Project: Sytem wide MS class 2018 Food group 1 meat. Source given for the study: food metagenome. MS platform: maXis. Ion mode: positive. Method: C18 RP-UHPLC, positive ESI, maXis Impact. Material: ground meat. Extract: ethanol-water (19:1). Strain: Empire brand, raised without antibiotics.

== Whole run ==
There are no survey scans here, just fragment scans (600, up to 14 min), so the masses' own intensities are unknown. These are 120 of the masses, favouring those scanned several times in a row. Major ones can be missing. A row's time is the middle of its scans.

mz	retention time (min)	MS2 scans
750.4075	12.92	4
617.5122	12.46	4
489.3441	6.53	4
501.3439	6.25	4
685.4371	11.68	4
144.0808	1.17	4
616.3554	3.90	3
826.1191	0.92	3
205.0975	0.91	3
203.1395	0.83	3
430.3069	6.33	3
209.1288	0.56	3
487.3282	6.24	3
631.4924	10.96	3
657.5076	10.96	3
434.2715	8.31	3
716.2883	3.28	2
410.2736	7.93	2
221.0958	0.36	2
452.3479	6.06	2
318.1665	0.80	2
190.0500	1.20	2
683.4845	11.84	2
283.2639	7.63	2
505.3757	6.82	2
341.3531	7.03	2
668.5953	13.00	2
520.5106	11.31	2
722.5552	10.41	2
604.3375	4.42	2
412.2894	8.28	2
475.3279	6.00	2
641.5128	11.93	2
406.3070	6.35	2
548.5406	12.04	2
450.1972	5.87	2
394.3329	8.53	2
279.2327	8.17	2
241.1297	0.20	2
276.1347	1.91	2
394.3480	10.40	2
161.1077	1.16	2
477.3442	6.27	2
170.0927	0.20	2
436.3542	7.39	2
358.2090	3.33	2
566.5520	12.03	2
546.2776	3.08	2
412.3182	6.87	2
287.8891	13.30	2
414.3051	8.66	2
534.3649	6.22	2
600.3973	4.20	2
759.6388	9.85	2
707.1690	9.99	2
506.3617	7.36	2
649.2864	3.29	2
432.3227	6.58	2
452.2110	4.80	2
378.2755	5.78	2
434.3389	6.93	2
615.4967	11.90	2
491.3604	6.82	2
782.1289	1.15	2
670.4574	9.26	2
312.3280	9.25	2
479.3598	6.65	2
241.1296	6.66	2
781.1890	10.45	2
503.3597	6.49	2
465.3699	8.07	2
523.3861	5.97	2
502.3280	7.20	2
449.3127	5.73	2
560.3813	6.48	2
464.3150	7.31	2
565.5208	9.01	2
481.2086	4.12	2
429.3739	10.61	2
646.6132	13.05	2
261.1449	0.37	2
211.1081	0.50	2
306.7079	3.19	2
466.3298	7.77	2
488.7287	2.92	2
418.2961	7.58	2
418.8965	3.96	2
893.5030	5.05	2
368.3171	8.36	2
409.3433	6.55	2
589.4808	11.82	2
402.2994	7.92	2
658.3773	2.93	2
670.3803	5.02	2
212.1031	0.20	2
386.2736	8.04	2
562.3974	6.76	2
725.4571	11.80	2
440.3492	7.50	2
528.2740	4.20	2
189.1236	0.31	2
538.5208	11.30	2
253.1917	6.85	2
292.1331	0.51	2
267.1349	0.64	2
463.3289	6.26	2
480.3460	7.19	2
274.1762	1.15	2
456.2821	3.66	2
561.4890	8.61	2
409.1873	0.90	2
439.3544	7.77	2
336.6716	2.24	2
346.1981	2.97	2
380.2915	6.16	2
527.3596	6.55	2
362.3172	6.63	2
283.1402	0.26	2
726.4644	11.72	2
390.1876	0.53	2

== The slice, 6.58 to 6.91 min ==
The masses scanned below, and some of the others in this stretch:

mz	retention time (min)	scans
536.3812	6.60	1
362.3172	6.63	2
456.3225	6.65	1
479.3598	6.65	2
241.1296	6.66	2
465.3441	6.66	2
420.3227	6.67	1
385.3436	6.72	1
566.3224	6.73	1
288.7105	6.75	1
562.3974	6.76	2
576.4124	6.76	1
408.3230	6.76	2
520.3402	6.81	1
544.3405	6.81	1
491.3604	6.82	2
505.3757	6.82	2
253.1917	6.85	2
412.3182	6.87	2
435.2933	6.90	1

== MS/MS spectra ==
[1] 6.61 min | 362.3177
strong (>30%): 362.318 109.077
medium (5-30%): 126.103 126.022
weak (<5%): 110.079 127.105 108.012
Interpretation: Ion C22H40N3O+, likely [M+H]+ of C22H39N3O; structure open. Estimated probability 0.74.
Assigned peaks: 109.077 C6H9N2+; 126.103 C6H12N3+; 362.318 precursor

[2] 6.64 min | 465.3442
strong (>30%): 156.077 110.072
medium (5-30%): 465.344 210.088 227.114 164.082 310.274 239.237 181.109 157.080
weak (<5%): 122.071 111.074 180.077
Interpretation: [M+H]+ of C25H44N4O4; a weak lead is CCCCCCCCCCCCCCCC(=O)NCCC(=O)NC(Cc1cnc[nH]1)C(=O)O or something close to it. Estimated probability 0.68.
Assigned peaks: 110.072 C5H8N3+; 122.071 C6H8N3+; 156.077 C6H10N3O2+; 164.082 C8H10N3O+; 181.109 C8H13N4O+; 210.088 C9H12N3O3+; 227.114 C9H15N4O3+; 239.237 C16H31O+; 310.274 C19H36NO2+ loss of C6H9N3O2; 465.344 precursor

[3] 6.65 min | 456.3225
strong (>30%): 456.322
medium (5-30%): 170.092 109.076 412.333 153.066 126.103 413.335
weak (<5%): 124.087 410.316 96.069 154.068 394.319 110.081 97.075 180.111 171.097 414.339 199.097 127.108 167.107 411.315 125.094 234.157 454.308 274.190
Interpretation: Ion C27H42N3O3+, likely [M+H]+ of C27H41N3O3; structure open. Estimated probability 0.91.
Assigned peaks: 109.076 C6H9N2+; 124.087 C6H10N3+; 126.103 C6H12N3+; 153.066 C7H9N2O2+; 167.107 C10H15O2+; 170.092 C7H12N3O2+; 410.316 C26H40N3O+ loss of CH2O2; 412.333 C26H42N3O+ loss of CO2; 456.322 precursor

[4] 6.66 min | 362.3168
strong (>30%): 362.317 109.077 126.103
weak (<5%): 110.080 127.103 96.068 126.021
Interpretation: Ion C22H40N3O+, likely [M+H]+ of C22H39N3O; structure open. Estimated probability 0.75.
Assigned peaks: 109.077 C6H9N2+; 126.103 C6H12N3+; 362.317 precursor

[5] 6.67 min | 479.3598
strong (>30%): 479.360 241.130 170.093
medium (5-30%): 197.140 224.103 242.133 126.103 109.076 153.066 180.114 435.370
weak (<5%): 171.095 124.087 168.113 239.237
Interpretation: [M+H]+ of C26H46N4O4; probably CCCCCCCCCCCCCCCC(=O)NCCC(=O)NC(Cc1cncn1C)C(=O)O or a near isomer. Estimated probability 0.77. Likely class: Carboxylic acids and derivatives.
Assigned peaks: 109.076 C6H9N2+; 124.087 C6H10N3+; 126.103 C6H12N3+; 153.066 C7H9N2O2+; 170.093 C7H12N3O2+; 180.114 C9H14N3O+; 197.140 C9H17N4O+; 224.103 C10H14N3O3+; 241.130 C10H17N4O3+; 435.370 C25H47N4O2+ loss of CO2; 479.360 precursor

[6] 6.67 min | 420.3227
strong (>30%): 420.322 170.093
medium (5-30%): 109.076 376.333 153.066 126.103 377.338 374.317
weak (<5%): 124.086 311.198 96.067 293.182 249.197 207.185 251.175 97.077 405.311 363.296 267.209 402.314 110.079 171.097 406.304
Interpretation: Ion C24H42N3O3+, likely [M+H]+ of C24H41N3O3; structure open. Estimated probability 0.92. Likely class: Carboxylic acids and derivatives.
Assigned peaks: 97.077 C5H9N2+; 109.076 C6H9N2+; 126.103 C6H12N3+; 153.066 C7H9N2O2+; 170.093 C7H12N3O2+; 249.197 C15H25N2O+ loss of C9H17NO2; 267.209 C15H27N2O2+ loss of C9H15NO; 374.317 C23H40N3O+ loss of CH2O2; 376.333 C23H42N3O+ loss of CO2; 402.314 C24H40N3O2+ loss of H2O; 420.322 precursor

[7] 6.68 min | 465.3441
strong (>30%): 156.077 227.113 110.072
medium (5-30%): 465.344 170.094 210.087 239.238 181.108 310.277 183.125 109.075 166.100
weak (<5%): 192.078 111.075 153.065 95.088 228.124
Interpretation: [M+H]+ of C25H44N4O4; a weak lead is CCCCCCCCCCCCCCCC(=O)NCCC(=O)NC(Cc1cnc[nH]1)C(=O)O or something close to it. Estimated probability 0.66.
Assigned peaks: 110.072 C5H8N3+; 156.077 C6H10N3O2+; 183.125 C8H15N4O+; 192.078 C9H10N3O2+; 210.087 C9H12N3O3+; 228.124 C11H18NO4+; 239.238 C16H31O+; 465.344 precursor

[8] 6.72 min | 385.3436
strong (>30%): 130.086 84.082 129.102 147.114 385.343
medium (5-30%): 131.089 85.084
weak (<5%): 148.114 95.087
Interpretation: [M+H]+, C22H44N2O3, CCCCCCCCCCCCCCCC(=O)NC(CCCCN)C(=O)O, Lys-C16:0 [level 2] Ambiguous: CCCCCCCCCCCCCCCC(=O)NCCCCC(N)C(=O)O fits too. (Organic acids and derivatives / Carboxylic acids and derivatives).
Assigned peaks: 84.082 C5H10N+; 95.087 C7H11+; 129.102 C6H13N2O+; 130.086 C6H12NO2+; 147.114 C6H15N2O2+; 385.343 precursor

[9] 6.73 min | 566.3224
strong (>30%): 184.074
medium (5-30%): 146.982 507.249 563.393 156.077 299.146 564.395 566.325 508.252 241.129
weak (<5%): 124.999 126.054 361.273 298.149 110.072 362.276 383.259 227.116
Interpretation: Ion formula C28H50NNaO7P+; adduct and structure open. Estimated probability 1.00. Likely class: Glycerophospholipids.
Assigned peaks: 126.054 C4H9NNaO2+; 146.982 C2H5NaO4P+; 507.249 C25H41NaO7P+ loss of C3H9N; 566.325 precursor

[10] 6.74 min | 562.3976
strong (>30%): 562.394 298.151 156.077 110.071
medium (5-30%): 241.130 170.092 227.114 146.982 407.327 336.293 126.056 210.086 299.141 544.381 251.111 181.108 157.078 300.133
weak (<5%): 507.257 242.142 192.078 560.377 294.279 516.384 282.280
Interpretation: Small ions: 170.092 C7H12N3O2+, 156.077 C6H10N3O2+, 126.056 C6H8NO2+, 110.071 C5H8N3+. Possible markers: 110.071 (histidine immonium).

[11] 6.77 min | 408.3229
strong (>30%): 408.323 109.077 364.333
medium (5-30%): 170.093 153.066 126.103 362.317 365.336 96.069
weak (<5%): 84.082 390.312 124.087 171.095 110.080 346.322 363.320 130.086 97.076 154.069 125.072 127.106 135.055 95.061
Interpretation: Ion C23H42N3O3+, likely [M+H]+ of C23H41N3O3; structure open. Estimated probability 0.99. Likely class: Carboxylic acids and derivatives.
Candidates for C23H41N3O3 [M+H]+, with the chance of each: CCCCCCCCCCCCCCCC(=O)NC(Cc1cncn1C)C(=O)O (in silico): 22%; none of these: 78%
Assigned peaks: 84.082 C5H10N+; 97.076 C5H9N2+; 109.077 C6H9N2+; 124.087 C6H10N3+; 125.072 C6H9N2O+; 126.103 C6H12N3+; 130.086 C6H12NO2+; 153.066 C7H9N2O2+; 170.093 C7H12N3O2+; 346.322 C22H40N3+ loss of CH2O3; 362.317 C22H40N3O+ loss of CH2O2; 364.333 C22H42N3O+ loss of CO2; 390.312 C23H40N3O2+ loss of H2O; 408.323 precursor

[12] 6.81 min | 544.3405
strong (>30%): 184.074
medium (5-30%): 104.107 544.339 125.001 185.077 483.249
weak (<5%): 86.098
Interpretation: LPC 20:4, C28H50NO7P, [M+H]+; lysophosphatidylcholine by its class-specific fragments. Double-bond position and branching are not determined.
Assigned peaks: 104.107 C5H14NO+; 125.001 C2H6O4P+; 184.074 C5H15NO4P+; 544.339 precursor

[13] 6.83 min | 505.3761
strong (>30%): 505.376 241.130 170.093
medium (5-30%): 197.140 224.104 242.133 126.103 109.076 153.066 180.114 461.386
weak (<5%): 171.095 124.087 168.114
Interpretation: [M+H]+ of C28H48N4O4; a weak lead is CCCCCCCCC=CCCCCCCCC(=O)NCCC(=O)NC(Cc1cncn1C)C(=O)O or something close to it. Estimated probability 0.69. Likely class: Carboxylic acids and derivatives.
Assigned peaks: 109.076 C6H9N2+; 124.087 C6H10N3+; 126.103 C6H12N3+; 153.066 C7H9N2O2+; 170.093 C7H12N3O2+; 180.114 C9H14N3O+; 197.140 C9H17N4O+; 224.104 C10H14N3O3+; 241.130 C10H17N4O3+; 461.386 C27H49N4O2+ loss of CO2; 505.376 precursor

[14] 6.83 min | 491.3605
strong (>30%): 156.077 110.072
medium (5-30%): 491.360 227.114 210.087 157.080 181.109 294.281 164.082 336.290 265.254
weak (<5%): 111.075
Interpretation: A weak lead: FA 18:1 amide of carnosine, C27H46N4O4, [M+H]+. Estimated probability 0.67.
Assigned peaks: 110.072 C5H8N3+; 156.077 C6H10N3O2+; 164.082 C8H10N3O+; 181.109 C8H13N4O+; 210.087 C9H12N3O3+; 227.114 C9H15N4O3+; 265.254 C18H33O+; 294.281 C19H36NO+ loss of C8H11N3O3; 336.290 C21H38NO2+ loss of C6H9N3O2; 491.360 precursor

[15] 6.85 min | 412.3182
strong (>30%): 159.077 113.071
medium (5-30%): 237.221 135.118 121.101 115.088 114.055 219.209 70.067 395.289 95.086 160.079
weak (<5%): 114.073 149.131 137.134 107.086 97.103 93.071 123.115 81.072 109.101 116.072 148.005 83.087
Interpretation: A weak lead: FA 16:1 amide of citrulline, C22H41N3O4, [M+H]+. Estimated probability 0.68.
Assigned peaks: 93.071 C7H9+; 95.086 C7H11+; 107.086 C8H11+; 113.071 C5H9N2O+; 114.055 C5H8NO2+; 121.101 C9H13+; 135.118 C10H15+; 159.077 C6H11N2O3+

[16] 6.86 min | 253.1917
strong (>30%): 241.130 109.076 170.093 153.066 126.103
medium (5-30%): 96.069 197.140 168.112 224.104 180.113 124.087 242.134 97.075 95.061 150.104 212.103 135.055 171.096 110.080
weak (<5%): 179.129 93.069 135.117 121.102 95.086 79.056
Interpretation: Small ions: 109.076 C6H9N2+, 95.061 C5H7N2+.

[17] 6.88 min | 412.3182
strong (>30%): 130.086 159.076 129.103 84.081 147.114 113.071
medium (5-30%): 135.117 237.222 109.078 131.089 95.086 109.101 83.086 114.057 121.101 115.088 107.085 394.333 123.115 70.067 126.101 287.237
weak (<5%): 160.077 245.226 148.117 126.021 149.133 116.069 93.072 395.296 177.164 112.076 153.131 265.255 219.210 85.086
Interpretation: C22H41N3O4, [M+H]+: FA 16:1 amide of citrulline or an isomer (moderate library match).
Assigned peaks: 84.081 C5H10N+; 113.071 C5H9N2O+; 129.103 C6H13N2O+; 130.086 C6H12NO2+; 135.117 C10H15+; 147.114 C6H15N2O2+; 159.076 C6H11N2O3+

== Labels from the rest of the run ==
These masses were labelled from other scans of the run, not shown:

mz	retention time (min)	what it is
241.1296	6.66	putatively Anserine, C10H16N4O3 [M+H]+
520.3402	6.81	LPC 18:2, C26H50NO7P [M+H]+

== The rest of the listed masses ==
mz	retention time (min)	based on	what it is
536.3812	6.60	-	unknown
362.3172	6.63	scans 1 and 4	probably C22H39N3O [M+H]+
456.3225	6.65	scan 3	probably C27H41N3O3 [M+H]+
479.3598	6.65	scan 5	likely CCCCCCCCCCCCCCCC(=O)NCCC(=O)NC(Cc1cncn1C)C(=O)O or an isomer, C26H46N4O4 [M+H]+
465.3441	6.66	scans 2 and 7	tentatively CCCCCCCCCCCCCCCC(=O)NCCC(=O)NC(Cc1cnc[nH]1)C(=O)O or an isomer, C25H44N4O4 [M+H]+
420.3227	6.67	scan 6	probably C24H41N3O3 [M+H]+
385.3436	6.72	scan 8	putatively Lys-C16:0 or an isomer, C22H44N2O3 [M+H]+
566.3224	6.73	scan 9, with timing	probably [M+Na]+ of the molecule that gives 544.3405 (LPC 20:4)
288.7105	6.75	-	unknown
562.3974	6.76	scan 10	unknown
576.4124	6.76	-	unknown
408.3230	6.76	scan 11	probably C23H41N3O3 [M+H]+
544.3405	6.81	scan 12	LPC 20:4, C28H50NO7P [M+H]+
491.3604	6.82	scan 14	tentatively FA 18:1 amide of carnosine, C27H46N4O4 [M+H]+
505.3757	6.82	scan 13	tentatively CCCCCCCCC=CCCCCCCCC(=O)NCCC(=O)NC(Cc1cncn1C)C(=O)O or an isomer, C28H48N4O4 [M+H]+
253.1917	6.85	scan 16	unknown
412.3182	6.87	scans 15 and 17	tentatively FA 16:1 amide of citrulline, C22H41N3O4 [M+H]+
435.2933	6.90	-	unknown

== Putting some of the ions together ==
- At 6.81 min, 2 masses probably come from one molecule, LPC 20:4 (C28H50NO7P): 544.3405 [M+H]+ and 566.3224 [M+Na]+.